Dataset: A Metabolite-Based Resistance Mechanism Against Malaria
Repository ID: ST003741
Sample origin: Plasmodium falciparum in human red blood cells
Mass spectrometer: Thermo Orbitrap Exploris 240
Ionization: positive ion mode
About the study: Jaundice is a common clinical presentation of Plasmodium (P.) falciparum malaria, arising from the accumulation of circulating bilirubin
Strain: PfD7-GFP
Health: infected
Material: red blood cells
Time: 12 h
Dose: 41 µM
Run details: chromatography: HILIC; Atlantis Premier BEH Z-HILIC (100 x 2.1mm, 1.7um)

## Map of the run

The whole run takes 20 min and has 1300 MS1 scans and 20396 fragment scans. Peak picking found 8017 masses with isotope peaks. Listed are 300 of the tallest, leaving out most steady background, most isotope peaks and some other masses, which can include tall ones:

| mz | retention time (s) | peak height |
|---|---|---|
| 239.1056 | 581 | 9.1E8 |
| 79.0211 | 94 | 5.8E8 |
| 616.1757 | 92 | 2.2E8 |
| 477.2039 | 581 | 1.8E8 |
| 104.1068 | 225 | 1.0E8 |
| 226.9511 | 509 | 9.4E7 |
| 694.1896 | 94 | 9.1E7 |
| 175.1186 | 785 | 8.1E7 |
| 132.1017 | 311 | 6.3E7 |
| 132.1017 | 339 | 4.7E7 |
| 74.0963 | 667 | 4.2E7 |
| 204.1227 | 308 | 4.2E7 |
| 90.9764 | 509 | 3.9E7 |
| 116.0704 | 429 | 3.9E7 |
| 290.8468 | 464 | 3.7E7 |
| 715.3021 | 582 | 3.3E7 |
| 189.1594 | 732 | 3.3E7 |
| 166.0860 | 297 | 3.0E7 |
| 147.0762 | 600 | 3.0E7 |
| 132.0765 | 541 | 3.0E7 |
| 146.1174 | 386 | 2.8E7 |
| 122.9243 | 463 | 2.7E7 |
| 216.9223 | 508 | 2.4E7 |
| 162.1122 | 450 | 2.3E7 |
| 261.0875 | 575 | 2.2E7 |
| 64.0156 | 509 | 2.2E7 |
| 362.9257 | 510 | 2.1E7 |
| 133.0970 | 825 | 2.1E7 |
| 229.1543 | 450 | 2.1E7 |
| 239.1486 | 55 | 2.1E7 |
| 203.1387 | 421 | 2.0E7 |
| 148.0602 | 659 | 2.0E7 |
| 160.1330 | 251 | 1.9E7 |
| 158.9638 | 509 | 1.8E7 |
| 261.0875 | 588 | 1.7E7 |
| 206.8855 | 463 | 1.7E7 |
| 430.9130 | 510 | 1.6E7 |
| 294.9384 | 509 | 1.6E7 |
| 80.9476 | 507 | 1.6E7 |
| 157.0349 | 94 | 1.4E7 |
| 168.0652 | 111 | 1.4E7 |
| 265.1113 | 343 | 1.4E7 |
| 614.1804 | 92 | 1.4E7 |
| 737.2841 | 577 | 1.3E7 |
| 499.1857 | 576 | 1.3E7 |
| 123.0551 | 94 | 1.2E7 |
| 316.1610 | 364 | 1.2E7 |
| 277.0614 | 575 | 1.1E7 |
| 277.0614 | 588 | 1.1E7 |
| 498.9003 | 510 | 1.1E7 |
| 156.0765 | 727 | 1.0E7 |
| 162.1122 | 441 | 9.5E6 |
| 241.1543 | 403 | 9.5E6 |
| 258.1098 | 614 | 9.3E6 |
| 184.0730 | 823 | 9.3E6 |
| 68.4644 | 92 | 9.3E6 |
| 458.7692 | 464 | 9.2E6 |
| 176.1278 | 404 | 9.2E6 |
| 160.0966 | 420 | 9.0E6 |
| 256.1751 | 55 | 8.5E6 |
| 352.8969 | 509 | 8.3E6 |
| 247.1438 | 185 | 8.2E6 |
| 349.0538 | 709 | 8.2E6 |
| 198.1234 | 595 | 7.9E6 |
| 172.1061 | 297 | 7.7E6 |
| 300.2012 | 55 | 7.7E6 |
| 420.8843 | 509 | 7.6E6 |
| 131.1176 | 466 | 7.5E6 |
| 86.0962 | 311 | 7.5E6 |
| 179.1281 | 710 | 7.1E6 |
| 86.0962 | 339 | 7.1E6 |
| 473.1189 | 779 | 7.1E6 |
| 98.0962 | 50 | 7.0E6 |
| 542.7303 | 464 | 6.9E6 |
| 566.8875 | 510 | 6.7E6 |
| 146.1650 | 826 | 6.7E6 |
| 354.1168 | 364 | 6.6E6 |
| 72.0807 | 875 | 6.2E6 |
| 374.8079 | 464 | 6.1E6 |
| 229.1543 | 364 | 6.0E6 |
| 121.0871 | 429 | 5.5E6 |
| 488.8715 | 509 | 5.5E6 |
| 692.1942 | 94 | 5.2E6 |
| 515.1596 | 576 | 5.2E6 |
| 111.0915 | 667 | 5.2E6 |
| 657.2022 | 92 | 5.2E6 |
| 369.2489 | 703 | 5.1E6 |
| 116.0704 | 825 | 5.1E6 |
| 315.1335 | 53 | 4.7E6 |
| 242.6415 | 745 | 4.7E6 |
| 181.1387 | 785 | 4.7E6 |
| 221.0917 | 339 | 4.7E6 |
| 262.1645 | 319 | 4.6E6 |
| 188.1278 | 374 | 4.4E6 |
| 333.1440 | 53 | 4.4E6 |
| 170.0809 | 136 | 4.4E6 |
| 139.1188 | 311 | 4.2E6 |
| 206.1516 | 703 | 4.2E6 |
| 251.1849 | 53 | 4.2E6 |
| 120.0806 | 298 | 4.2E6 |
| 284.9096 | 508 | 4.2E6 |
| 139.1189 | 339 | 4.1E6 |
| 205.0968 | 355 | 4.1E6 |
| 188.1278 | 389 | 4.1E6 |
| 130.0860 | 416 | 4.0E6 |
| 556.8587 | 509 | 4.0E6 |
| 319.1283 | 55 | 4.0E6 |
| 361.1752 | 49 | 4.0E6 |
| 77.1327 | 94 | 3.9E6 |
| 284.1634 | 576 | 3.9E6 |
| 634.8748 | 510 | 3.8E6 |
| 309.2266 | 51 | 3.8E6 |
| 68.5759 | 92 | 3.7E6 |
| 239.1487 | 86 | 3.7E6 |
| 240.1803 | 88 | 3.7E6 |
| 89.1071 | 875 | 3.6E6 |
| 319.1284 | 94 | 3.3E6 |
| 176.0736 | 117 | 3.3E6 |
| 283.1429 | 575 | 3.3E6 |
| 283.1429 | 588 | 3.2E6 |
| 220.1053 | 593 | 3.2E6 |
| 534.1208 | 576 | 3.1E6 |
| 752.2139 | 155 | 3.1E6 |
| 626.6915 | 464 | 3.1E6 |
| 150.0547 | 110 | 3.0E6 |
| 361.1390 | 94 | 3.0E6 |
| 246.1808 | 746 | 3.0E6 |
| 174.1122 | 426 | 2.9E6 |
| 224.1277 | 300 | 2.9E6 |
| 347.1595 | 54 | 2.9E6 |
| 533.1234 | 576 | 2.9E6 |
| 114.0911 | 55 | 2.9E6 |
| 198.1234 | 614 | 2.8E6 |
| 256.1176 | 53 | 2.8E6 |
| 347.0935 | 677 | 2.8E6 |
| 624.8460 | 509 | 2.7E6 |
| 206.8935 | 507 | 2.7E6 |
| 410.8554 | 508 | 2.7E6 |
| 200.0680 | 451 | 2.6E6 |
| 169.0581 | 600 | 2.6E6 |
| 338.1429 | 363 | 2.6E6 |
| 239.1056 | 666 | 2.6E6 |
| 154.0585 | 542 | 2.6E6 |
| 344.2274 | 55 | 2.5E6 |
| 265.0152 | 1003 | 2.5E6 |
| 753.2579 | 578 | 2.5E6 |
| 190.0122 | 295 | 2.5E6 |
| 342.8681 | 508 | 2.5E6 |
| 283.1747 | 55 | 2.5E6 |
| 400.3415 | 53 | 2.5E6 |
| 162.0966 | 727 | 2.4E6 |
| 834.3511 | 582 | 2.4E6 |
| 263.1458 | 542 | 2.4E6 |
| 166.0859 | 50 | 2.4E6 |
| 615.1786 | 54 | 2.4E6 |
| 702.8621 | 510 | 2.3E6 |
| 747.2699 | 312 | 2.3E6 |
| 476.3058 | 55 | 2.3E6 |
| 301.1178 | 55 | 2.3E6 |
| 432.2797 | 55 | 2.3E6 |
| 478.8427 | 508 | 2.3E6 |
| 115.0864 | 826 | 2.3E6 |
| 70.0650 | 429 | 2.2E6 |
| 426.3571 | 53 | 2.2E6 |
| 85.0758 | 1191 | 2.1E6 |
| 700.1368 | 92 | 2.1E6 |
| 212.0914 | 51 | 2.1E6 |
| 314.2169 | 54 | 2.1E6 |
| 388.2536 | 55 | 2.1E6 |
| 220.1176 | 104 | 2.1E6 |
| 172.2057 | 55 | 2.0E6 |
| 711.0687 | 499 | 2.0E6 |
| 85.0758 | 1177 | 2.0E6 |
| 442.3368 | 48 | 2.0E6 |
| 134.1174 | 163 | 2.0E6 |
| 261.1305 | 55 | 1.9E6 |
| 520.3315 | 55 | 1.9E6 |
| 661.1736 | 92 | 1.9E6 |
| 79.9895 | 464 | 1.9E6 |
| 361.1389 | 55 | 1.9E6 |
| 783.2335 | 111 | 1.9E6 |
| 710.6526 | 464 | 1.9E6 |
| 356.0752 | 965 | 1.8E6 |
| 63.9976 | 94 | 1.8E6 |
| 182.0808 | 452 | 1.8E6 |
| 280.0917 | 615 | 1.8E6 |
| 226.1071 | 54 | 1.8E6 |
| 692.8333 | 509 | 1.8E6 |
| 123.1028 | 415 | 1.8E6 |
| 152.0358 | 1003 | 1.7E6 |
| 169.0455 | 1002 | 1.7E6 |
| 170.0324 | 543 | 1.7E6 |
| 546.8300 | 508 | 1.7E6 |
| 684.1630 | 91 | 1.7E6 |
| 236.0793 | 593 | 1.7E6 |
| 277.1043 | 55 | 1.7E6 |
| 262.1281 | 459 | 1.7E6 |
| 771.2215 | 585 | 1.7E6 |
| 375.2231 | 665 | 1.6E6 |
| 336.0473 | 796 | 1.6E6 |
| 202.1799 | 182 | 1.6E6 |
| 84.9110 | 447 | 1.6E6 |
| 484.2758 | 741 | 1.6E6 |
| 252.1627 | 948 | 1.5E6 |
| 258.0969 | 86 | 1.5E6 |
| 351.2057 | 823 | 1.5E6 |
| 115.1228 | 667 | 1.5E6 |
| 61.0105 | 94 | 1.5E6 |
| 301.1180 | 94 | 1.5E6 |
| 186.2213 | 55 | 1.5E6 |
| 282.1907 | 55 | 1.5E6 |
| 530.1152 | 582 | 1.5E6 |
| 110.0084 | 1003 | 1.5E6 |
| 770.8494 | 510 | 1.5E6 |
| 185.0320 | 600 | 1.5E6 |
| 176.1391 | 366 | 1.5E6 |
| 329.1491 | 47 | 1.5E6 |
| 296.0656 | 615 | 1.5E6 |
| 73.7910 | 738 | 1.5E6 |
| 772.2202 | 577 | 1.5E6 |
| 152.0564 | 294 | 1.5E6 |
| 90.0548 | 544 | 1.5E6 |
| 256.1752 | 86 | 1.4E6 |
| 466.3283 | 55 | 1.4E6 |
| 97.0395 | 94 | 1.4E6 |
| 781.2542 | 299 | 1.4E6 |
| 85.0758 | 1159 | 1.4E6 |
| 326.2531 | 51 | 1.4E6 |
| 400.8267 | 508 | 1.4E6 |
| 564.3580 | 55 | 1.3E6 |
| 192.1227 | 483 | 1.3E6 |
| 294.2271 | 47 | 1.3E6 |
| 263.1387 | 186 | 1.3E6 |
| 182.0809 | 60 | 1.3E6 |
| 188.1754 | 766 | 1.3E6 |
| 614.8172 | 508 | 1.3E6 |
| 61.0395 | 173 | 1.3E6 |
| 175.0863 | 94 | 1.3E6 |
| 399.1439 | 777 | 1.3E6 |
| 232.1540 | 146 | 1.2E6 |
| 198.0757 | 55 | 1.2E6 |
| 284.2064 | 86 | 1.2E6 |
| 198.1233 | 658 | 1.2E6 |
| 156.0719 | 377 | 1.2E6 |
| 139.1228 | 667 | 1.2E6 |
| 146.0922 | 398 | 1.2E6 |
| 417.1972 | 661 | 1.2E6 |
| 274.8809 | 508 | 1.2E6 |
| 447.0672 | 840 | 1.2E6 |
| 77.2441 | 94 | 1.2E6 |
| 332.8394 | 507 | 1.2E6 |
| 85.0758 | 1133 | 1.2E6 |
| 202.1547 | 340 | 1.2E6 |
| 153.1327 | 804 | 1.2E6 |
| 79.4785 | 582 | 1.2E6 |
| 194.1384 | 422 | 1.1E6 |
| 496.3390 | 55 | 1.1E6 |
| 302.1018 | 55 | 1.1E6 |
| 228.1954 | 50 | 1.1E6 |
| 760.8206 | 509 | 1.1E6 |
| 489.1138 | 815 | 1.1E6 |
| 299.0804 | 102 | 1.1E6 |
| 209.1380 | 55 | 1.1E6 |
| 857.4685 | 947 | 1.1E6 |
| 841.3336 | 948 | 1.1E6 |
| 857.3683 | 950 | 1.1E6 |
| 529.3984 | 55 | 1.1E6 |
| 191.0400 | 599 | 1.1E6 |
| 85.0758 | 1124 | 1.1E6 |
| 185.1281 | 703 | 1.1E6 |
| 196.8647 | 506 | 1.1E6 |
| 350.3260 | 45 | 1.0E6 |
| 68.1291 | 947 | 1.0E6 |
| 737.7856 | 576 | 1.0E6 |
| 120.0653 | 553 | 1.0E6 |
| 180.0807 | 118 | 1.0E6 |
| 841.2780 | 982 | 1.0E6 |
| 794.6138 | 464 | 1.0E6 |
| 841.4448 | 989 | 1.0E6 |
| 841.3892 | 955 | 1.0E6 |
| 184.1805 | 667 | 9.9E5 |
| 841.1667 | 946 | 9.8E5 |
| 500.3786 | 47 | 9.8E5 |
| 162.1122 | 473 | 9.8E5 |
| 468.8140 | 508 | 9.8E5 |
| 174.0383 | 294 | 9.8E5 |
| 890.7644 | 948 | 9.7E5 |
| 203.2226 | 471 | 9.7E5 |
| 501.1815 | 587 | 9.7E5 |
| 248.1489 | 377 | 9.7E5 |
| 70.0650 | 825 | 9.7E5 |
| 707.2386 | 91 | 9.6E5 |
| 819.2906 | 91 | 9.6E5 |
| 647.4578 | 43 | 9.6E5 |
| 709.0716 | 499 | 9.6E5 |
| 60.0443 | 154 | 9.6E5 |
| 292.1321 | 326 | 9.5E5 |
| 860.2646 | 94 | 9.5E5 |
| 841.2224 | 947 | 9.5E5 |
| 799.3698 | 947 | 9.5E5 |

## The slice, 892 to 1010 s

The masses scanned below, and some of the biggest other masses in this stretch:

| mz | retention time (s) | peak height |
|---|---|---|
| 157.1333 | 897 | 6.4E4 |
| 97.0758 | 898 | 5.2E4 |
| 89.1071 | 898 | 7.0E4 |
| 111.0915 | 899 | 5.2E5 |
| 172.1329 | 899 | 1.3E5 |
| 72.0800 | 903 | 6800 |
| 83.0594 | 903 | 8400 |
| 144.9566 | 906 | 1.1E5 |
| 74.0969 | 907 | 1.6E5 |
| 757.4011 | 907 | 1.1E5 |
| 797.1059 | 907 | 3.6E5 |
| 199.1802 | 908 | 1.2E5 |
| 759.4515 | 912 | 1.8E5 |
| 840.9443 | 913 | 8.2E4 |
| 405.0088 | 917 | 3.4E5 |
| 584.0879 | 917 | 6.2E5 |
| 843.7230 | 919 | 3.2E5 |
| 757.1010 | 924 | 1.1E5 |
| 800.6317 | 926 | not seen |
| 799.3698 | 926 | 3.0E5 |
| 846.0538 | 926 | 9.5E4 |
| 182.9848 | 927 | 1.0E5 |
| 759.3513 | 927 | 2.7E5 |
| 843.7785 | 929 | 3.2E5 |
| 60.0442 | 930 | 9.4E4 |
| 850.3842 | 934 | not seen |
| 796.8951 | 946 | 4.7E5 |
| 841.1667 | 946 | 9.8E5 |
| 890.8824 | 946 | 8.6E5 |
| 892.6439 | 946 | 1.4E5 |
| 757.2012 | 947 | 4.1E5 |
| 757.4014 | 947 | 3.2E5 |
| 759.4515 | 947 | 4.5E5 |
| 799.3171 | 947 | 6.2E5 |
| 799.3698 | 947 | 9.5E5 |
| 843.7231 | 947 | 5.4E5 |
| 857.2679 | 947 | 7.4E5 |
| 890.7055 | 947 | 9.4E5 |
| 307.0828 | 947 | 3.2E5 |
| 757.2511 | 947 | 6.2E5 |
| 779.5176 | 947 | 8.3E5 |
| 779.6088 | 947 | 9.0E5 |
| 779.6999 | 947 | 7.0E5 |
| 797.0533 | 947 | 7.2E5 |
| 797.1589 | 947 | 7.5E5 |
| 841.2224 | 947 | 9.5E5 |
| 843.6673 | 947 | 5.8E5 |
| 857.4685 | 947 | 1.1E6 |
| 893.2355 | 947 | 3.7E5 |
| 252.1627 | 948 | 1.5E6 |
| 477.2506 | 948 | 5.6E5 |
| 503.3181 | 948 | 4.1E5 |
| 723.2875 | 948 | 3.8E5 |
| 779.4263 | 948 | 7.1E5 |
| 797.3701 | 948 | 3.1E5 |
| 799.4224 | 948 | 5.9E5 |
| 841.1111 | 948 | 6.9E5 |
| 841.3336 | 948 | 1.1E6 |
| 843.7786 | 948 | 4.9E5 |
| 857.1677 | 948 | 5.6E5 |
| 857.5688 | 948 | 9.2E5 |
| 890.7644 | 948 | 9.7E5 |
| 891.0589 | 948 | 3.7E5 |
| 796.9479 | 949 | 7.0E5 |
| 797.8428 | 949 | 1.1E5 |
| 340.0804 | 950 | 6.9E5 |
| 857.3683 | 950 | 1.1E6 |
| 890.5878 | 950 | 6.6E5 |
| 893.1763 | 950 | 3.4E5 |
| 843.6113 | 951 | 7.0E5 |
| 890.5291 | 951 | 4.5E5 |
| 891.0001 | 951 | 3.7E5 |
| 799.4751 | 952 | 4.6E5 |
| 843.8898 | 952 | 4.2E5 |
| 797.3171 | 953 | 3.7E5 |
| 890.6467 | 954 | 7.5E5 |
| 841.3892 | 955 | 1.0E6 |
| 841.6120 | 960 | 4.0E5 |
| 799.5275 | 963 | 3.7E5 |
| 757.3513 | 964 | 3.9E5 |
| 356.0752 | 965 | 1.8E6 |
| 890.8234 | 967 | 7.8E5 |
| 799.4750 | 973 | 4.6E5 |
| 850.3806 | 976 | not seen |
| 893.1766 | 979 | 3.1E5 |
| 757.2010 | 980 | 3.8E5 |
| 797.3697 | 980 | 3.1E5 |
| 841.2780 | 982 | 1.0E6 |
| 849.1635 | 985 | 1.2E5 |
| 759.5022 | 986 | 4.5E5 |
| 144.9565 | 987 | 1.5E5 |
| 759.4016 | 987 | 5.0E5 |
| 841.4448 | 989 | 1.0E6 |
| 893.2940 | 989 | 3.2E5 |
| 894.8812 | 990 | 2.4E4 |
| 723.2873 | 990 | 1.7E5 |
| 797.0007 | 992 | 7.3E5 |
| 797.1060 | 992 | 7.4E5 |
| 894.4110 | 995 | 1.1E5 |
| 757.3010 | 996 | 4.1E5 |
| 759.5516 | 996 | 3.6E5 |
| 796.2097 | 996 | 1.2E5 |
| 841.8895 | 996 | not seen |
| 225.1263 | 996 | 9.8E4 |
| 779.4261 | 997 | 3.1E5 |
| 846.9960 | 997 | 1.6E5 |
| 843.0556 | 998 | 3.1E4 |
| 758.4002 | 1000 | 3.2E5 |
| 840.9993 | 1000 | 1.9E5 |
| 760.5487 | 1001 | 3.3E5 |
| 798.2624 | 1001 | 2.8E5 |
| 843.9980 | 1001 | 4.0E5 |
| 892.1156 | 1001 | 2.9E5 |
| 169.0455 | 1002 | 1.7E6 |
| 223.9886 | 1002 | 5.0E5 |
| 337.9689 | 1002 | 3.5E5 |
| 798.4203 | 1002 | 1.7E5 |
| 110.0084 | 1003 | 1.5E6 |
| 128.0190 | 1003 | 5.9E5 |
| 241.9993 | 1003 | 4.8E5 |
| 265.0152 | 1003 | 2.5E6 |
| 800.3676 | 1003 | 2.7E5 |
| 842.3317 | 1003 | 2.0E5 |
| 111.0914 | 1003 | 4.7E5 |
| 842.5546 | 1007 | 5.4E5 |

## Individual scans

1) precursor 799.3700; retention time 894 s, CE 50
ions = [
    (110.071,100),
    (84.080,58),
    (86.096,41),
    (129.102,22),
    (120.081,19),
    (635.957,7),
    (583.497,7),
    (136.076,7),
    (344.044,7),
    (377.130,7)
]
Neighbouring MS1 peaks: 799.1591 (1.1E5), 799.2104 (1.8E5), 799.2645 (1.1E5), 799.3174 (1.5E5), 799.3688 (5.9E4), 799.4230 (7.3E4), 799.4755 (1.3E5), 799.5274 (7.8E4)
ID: Unassigned. The spectrum may be mixed.

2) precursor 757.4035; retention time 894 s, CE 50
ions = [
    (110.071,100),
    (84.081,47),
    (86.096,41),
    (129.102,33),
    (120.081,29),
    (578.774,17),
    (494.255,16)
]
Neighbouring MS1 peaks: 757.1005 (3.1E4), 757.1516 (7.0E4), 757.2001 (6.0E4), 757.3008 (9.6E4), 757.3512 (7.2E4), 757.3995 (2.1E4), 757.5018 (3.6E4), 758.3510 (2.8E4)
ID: Unknown. The spectrum may be mixed.

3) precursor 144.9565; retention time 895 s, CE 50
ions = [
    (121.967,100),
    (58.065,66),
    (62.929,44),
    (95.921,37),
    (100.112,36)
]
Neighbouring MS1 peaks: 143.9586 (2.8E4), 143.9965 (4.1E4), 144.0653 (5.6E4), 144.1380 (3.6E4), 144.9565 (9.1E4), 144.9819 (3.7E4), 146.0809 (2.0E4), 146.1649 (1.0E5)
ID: Likely inorganic or metal-containing ion.

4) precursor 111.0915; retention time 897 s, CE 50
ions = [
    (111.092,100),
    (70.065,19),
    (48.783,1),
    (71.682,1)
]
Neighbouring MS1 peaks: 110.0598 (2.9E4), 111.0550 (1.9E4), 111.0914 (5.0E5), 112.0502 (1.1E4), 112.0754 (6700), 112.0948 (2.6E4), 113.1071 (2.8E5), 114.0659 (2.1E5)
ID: The ion is C6H11N2+. A better scan would help confirm this.
Peaks:
70.065: C4H8N+ loss of C2H3N
111.092: precursor

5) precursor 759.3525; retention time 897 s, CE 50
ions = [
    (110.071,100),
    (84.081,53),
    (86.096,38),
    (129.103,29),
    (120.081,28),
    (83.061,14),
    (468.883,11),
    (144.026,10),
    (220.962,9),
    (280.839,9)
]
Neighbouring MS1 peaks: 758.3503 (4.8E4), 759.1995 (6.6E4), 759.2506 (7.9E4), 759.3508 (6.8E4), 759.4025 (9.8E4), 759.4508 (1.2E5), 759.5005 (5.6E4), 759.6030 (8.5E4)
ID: Unassigned. The spectrum may be mixed.

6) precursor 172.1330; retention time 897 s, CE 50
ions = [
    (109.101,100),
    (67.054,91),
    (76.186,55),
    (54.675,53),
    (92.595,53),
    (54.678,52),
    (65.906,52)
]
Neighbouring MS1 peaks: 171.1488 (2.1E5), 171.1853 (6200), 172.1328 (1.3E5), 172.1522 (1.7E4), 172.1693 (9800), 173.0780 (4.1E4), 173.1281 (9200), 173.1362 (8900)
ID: The ion is C9H18NO2+. Some main peaks are unassigned, so the spectrum may be mixed.

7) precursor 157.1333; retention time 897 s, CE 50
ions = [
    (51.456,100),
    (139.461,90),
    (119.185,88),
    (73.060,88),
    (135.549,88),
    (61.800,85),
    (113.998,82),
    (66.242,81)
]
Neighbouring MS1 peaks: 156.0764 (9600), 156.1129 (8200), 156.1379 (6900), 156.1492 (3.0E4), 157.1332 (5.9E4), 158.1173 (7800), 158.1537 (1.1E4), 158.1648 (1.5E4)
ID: Tentative composition C8H17N2O+. A better scan would help confirm this. Some main peaks are unassigned, so the spectrum may be mixed.

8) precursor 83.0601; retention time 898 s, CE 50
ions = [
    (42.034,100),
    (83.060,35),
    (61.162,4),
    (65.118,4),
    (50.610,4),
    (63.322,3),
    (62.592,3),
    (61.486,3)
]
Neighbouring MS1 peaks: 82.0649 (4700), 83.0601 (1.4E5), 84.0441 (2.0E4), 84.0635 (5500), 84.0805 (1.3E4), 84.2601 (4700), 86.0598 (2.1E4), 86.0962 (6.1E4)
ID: The ion is C4H7N2+. A better scan would help confirm this.
Peaks:
42.034: C2H4N+ loss of C2H3N
83.060: precursor

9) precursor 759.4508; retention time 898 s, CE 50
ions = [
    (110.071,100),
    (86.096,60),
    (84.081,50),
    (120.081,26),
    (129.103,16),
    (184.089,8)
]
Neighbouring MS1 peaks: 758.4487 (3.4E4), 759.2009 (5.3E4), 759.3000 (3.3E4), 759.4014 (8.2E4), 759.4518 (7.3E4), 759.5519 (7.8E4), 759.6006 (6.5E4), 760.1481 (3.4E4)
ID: Not annotated. The spectrum may be mixed.

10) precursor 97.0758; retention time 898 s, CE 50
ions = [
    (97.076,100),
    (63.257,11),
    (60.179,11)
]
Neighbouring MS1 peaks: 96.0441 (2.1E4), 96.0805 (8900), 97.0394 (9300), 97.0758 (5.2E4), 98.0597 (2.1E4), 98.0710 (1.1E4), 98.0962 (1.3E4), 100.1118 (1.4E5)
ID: The ion is C5H9N2+. A better scan would help confirm this.

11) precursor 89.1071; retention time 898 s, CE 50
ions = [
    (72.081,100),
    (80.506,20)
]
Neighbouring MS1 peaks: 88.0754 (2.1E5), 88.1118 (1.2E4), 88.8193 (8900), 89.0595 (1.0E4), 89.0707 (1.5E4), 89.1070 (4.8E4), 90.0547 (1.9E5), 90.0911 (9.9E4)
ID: Likely formula C4H12N2 ([M+H]+, ion C4H13N2+). Likely class: Organonitrogen compounds. A better scan would help confirm this. The spectrum may be mixed.
Candidates for C4H12N2 [M+H]+, with the chance of each:
Putrescine, NCCCCN: 0.14
1,1-Dimethylethylenediamine, CN(C)CCN: 0.04
N-Ethylethylenediamine, CCNCCN: 0.04
N'-methylpropane-1,3-diamine, CNCCCN: 0.03
not listed: 0.75
Peaks:
72.081: C4H10N+ loss of NH3

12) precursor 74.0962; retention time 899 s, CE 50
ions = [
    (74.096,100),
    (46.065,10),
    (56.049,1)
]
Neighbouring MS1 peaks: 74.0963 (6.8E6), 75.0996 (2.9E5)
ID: The ion is C4H12N+.
Peaks:
46.065: C2H8N+ loss of C2H4
74.096: precursor

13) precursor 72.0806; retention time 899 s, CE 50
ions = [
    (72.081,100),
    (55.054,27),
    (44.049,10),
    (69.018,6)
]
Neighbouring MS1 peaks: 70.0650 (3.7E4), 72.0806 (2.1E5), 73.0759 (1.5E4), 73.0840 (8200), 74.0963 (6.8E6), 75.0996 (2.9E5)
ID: Likely formula C4H9N ([M+H]+, ion C4H10N+).
Candidates for C4H9N [M+H]+, with the chance of each:
Pyrrolidine, C1CCNC1: 0.18
not listed: 0.82
Peaks:
44.049: C2H6N+ loss of C2H4
55.054: C4H7+ loss of NH3
72.081: precursor

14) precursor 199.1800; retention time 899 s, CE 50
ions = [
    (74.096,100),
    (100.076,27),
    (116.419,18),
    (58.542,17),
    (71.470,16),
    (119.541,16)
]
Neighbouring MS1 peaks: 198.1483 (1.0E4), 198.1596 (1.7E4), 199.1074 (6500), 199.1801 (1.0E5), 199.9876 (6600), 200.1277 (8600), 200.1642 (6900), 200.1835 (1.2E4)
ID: Likely formula C11H22N2O ([M+H]+, ion C11H23N2O+).
Candidates for C11H22N2O [M+H]+, with the chance of each:
3-cyclohexyl-1,1-diethylurea, CCN(CC)C(=O)NC1CCCCC1: 0.22
not listed: 0.78
Peaks:
74.096: C4H12N+
100.076: C5H10NO+ loss of C6H13N

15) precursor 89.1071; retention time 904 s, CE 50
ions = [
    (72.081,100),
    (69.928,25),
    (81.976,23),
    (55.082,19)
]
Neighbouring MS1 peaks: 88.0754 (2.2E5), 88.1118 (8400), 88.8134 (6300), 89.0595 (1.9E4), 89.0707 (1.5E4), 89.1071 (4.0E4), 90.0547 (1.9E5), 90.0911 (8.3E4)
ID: Likely formula C4H12N2 ([M+H]+, ion C4H13N2+). Likely class: Organonitrogen compounds.
Candidates for C4H12N2 [M+H]+, with the chance of each:
Putrescine, NCCCCN: 0.37
1,1-Dimethylethylenediamine, CN(C)CCN: 0.03
not listed: 0.60
Peaks:
72.081: C4H10N+ loss of NH3

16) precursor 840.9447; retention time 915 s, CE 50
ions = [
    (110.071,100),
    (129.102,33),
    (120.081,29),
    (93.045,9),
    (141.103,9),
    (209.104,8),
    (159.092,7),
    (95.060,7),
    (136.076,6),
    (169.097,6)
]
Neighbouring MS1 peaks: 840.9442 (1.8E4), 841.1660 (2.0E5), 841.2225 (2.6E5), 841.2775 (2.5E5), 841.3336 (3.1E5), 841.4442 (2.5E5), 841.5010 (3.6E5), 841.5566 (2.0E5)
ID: No confident match or formula. The spectrum may be mixed.

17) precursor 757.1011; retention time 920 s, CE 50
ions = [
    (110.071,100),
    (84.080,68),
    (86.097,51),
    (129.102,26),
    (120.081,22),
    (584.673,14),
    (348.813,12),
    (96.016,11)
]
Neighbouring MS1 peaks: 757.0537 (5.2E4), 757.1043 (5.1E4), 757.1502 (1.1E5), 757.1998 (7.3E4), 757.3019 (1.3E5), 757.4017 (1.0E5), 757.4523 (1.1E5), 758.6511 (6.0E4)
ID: No confident match or formula. The spectrum may be mixed.

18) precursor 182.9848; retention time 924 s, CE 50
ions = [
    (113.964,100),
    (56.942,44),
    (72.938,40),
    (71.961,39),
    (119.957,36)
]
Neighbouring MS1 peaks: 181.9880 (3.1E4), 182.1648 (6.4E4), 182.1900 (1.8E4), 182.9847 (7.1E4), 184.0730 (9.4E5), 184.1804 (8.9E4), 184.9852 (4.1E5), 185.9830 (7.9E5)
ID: Likely inorganic or metal-containing ion.

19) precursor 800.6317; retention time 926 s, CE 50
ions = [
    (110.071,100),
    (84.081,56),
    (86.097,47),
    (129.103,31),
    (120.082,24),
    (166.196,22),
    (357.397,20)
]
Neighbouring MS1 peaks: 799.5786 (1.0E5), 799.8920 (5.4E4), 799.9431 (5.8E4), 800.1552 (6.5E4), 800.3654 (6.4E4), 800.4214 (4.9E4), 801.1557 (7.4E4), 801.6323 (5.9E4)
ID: Not annotated.

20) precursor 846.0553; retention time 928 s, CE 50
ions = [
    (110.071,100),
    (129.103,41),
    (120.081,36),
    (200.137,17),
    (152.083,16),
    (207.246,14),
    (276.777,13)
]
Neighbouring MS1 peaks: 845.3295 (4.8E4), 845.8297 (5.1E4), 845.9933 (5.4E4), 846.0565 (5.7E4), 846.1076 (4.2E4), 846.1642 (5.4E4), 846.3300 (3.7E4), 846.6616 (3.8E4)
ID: No annotation. The spectrum may be mixed.

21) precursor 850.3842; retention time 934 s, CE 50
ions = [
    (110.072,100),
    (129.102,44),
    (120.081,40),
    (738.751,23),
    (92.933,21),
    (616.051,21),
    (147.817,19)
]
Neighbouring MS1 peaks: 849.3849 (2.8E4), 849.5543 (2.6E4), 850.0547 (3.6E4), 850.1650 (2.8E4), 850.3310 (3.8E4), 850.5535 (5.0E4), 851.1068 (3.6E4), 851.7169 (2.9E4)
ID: Unassigned.

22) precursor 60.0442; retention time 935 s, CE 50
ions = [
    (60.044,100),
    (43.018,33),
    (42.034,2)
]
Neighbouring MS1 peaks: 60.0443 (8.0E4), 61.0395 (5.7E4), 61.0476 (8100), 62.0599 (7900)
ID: The ion is C2H6NO+.
Peaks:
42.034: C2H4N+ loss of H2O
43.018: C2H3O+ loss of NH3
60.044: precursor

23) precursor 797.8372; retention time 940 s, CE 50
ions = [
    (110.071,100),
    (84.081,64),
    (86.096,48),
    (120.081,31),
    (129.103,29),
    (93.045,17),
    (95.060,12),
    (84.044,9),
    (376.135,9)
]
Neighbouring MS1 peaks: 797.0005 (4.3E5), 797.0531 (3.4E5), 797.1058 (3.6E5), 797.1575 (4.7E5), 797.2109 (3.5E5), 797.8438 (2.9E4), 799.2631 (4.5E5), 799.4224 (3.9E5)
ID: Unknown. The spectrum may be mixed.

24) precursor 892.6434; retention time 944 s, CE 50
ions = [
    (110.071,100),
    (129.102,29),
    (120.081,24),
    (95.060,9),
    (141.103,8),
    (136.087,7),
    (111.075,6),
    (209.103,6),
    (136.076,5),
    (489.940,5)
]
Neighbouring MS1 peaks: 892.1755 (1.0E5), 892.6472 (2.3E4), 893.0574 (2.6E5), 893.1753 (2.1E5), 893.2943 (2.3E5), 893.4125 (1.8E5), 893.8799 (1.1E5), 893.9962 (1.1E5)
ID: No confident match or formula. The spectrum may be mixed.

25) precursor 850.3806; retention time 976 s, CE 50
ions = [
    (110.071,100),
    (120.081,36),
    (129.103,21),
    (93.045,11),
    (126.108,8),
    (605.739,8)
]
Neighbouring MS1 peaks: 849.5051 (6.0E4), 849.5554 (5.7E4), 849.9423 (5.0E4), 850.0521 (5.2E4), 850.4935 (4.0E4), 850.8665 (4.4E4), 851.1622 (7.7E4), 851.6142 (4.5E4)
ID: Unknown.

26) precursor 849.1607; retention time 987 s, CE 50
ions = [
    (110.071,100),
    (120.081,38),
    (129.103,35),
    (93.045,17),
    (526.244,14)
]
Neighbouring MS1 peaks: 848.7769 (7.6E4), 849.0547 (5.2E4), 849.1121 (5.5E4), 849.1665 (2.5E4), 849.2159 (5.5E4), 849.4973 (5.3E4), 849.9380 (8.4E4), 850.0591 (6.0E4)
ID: Unknown. The spectrum may be mixed.

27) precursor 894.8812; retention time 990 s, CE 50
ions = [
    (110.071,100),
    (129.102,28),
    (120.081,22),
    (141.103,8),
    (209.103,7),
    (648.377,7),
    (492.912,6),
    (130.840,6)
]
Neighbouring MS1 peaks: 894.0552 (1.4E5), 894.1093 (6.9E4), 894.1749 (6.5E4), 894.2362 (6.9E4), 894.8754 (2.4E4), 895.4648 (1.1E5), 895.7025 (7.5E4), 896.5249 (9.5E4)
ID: Not annotated. The spectrum may be mixed.

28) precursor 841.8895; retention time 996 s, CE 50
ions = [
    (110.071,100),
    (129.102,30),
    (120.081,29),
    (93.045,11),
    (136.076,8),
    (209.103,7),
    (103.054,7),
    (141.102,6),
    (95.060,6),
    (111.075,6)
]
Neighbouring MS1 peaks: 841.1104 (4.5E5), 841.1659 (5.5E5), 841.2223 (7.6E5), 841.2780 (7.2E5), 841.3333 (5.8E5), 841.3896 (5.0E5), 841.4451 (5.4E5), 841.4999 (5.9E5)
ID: Unassigned.

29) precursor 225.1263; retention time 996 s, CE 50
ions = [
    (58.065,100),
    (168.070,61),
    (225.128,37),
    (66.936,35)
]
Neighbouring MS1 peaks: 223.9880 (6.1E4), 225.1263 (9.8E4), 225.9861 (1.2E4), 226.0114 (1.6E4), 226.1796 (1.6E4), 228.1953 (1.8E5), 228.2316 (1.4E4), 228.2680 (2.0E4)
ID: The ion is C8H21N2O3S+. A better scan would help confirm this.
Peaks:
58.065: C3H8N+
168.070: C5H14NO3S+ loss of C3H7N
225.128: precursor

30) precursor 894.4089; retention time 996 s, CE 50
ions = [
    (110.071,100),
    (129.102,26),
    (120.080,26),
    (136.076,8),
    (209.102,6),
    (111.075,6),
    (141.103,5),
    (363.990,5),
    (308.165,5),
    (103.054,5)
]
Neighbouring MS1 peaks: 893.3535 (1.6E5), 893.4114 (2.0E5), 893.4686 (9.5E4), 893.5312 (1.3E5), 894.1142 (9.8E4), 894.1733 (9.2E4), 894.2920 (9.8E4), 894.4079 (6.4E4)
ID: No annotation. The spectrum may be mixed.

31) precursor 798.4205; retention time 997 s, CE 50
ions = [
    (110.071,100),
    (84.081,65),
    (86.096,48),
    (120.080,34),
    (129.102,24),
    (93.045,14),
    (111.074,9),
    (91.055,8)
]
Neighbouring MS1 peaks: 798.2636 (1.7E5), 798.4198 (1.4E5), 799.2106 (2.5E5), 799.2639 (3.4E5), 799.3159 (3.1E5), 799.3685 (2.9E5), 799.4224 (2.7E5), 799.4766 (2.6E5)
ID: Unknown. The spectrum may be mixed.

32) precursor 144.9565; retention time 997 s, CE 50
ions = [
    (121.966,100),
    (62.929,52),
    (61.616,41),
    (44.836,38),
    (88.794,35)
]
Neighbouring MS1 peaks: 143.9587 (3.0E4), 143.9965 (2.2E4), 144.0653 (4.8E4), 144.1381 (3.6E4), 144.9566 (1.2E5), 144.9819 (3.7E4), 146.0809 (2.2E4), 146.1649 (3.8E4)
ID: Likely inorganic or metal-containing ion. A better scan would help confirm this.

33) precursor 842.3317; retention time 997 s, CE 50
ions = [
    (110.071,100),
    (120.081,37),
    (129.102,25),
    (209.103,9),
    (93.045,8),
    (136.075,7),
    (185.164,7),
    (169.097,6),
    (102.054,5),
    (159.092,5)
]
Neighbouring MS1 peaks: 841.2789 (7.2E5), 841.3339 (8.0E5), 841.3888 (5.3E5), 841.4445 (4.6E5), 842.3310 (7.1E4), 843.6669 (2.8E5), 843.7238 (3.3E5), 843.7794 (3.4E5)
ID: No annotation. The spectrum may be mixed.

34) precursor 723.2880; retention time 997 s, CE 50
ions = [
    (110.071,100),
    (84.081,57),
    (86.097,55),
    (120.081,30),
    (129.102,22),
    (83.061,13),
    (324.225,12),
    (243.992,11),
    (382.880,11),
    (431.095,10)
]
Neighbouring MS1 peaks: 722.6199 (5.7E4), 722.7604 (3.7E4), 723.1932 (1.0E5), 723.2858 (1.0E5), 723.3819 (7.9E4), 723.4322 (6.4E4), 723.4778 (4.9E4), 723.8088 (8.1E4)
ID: Unknown. The spectrum may be mixed.

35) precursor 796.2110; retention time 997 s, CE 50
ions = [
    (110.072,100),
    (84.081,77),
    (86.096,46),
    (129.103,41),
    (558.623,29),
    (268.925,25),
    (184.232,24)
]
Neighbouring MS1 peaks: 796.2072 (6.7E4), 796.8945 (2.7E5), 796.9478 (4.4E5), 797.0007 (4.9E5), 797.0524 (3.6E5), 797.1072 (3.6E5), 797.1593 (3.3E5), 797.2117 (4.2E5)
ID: Unknown. The spectrum may be mixed.

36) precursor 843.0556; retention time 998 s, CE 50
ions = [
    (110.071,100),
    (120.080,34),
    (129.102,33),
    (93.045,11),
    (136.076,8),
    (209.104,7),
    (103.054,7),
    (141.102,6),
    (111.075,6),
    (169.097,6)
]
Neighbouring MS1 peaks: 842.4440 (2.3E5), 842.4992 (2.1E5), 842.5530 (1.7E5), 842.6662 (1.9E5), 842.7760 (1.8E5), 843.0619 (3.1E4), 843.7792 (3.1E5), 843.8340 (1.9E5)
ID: No annotation. The spectrum may be mixed.

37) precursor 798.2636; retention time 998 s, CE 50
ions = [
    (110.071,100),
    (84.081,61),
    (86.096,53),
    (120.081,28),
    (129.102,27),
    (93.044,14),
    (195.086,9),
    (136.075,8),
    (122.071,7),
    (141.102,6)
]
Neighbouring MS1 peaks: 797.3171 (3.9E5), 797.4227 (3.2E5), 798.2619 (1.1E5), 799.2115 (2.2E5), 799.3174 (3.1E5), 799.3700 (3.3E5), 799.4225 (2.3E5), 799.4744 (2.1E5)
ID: Not annotated. The spectrum may be mixed.

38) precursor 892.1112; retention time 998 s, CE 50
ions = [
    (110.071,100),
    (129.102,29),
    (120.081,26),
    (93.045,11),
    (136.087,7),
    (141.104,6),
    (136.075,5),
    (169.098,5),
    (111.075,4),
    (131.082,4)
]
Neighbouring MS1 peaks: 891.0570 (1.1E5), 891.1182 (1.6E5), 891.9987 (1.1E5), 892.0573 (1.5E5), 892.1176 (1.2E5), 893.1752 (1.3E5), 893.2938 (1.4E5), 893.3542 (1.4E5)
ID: No confident match or formula. The spectrum may be mixed.

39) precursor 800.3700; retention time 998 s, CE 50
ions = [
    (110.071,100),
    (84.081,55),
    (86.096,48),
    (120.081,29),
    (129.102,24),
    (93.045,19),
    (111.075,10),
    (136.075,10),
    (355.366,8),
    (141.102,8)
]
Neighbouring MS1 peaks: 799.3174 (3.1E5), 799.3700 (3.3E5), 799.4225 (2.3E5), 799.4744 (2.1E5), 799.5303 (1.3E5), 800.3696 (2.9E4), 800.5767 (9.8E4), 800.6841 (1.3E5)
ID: Not annotated. The spectrum may be mixed.

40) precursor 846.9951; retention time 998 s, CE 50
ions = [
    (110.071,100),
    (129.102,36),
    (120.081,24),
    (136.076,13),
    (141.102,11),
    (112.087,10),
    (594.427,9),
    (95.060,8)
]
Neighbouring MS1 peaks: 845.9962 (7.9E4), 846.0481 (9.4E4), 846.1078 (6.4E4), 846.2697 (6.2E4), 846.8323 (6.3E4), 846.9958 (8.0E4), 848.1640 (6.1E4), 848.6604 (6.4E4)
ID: Unassigned. The spectrum may be mixed.

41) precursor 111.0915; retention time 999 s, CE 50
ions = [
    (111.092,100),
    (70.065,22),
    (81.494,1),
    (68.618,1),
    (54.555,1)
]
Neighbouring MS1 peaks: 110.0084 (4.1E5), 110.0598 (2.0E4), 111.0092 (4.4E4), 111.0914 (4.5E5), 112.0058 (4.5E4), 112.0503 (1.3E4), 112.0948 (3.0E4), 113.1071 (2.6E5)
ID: The ion is C6H11N2+. A better scan would help confirm this.
Peaks:
70.065: C4H8N+ loss of C2H3N
111.092: precursor

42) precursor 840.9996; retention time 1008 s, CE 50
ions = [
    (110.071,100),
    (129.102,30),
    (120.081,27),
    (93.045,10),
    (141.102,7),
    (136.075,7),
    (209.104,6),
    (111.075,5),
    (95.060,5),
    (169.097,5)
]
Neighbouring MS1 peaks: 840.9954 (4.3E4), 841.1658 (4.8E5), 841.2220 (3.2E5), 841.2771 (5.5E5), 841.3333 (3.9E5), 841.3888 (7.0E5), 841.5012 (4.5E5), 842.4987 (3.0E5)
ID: Not annotated. The spectrum may be mixed.

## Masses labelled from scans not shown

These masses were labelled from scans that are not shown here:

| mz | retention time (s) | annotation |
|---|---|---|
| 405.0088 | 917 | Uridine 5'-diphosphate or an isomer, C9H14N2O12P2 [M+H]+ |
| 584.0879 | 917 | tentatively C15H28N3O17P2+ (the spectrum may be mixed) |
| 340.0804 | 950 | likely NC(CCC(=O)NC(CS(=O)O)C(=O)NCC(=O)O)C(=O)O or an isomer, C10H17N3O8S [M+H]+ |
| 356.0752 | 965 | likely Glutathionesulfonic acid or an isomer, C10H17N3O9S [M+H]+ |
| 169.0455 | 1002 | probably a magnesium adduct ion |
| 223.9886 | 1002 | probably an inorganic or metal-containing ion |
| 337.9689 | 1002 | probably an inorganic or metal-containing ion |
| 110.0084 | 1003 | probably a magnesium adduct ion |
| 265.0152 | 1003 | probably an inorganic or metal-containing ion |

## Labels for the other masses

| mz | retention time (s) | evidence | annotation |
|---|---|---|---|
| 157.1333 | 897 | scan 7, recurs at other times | tentatively C8H17N2O+ (the spectrum may be mixed) (perhaps background, or a peak's tail) |
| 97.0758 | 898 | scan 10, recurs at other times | probably C5H9N2+ (perhaps background, or a peak's tail) |
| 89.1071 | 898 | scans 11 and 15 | probably C4H12N2 [M+H]+ (the spectrum may be mixed) |
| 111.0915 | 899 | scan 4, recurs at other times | probably C6H11N2+ (perhaps background, or a peak's tail) |
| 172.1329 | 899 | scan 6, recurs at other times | probably C9H18NO2+ (the spectrum may be mixed) (perhaps background, or a peak's tail) |
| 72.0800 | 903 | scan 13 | probably C4H9N [M+H]+ |
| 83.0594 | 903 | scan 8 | probably C4H7N2+ |
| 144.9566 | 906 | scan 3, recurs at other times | probably an inorganic or metal-containing ion (perhaps background, or a peak's tail) |
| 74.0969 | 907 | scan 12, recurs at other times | C4H12N+ (perhaps background, or a peak's tail) |
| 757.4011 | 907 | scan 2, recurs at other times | unlabelled (perhaps background, or a peak's tail) |
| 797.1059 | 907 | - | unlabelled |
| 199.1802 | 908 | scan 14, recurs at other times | probably C11H22N2O [M+H]+ (perhaps background, or a peak's tail) |
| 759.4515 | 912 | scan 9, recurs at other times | unlabelled (perhaps background, or a peak's tail) |
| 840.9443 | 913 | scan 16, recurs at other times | unlabelled (perhaps background, or a peak's tail) |
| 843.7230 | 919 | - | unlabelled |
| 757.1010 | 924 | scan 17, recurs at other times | unlabelled (perhaps background, or a peak's tail) |
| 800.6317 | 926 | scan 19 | unlabelled |
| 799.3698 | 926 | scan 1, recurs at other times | unlabelled (perhaps background, or a peak's tail) |
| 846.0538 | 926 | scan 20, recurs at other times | unlabelled (perhaps background, or a peak's tail) |
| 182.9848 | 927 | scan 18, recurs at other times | probably an inorganic or metal-containing ion (perhaps background, or a peak's tail) |
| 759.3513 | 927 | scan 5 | unlabelled |
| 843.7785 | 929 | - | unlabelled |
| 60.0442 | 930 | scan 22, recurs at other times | C2H6NO+ (perhaps background, or a peak's tail) |
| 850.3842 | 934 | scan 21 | unlabelled |
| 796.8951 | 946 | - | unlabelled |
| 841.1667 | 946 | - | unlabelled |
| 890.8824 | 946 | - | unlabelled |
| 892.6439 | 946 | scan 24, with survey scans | probably an isotope peak of 890.6467 |
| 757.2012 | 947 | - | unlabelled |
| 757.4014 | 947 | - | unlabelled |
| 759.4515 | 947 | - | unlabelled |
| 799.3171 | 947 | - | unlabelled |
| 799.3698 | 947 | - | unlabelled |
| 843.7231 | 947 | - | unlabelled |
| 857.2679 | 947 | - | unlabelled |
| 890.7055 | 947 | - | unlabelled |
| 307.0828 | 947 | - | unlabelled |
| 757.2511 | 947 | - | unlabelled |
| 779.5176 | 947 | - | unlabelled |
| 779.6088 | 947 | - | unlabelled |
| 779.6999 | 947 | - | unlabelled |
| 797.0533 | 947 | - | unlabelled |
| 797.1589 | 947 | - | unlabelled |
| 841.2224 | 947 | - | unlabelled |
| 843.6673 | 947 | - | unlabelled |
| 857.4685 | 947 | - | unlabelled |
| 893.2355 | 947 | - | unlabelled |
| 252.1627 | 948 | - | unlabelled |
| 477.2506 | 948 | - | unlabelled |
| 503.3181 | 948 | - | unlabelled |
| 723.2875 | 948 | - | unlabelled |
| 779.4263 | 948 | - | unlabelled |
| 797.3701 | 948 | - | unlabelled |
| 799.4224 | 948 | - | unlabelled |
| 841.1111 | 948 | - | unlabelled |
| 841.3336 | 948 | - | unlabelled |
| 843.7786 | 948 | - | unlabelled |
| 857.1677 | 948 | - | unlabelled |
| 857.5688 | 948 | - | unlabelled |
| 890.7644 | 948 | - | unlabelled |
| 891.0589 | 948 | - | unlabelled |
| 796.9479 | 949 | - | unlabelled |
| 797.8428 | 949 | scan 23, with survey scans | probably an isotope peak of 796.8424 |
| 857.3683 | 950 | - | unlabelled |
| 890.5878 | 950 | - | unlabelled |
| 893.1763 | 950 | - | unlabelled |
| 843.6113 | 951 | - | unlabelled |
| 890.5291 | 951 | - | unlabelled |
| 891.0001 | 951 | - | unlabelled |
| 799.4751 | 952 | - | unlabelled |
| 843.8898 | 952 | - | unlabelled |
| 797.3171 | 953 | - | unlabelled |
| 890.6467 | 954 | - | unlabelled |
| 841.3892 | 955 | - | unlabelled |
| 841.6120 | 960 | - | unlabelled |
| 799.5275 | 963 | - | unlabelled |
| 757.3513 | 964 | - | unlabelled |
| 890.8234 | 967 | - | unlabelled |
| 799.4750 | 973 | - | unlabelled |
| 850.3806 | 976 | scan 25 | unlabelled |
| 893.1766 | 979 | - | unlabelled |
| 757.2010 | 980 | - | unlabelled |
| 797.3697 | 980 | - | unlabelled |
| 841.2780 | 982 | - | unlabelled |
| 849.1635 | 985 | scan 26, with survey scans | probably an isotope peak of 848.8360 |
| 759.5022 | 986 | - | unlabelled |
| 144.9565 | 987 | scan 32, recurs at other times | probably an inorganic or metal-containing ion (perhaps background, or a peak's tail) |
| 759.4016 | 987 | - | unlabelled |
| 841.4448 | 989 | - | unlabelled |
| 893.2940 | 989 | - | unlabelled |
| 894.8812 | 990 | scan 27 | unlabelled |
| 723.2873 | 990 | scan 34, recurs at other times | unlabelled (perhaps background, or a peak's tail) |
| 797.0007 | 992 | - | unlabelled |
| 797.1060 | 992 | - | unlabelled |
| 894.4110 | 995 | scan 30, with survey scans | probably an isotope peak of 893.4105 |
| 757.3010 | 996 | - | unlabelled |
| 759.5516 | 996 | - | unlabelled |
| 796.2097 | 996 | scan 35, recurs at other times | unlabelled (perhaps background, or a peak's tail) |
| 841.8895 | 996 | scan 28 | unlabelled |
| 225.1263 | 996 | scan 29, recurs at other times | probably C8H21N2O3S+ (perhaps background, or a peak's tail) |
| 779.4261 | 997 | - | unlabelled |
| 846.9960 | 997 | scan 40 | unlabelled |
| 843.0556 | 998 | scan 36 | unlabelled |
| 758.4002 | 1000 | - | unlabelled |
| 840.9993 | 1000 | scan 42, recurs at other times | unlabelled (perhaps background, or a peak's tail) |
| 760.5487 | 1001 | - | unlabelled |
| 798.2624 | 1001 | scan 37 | unlabelled |
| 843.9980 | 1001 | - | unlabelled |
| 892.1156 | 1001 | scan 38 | unlabelled |
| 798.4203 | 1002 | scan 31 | unlabelled |
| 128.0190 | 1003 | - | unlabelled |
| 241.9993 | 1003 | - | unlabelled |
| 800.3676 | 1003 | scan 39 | unlabelled |
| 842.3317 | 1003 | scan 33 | unlabelled |
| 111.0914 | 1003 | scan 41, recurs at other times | probably C6H11N2+ (perhaps background, or a peak's tail) |
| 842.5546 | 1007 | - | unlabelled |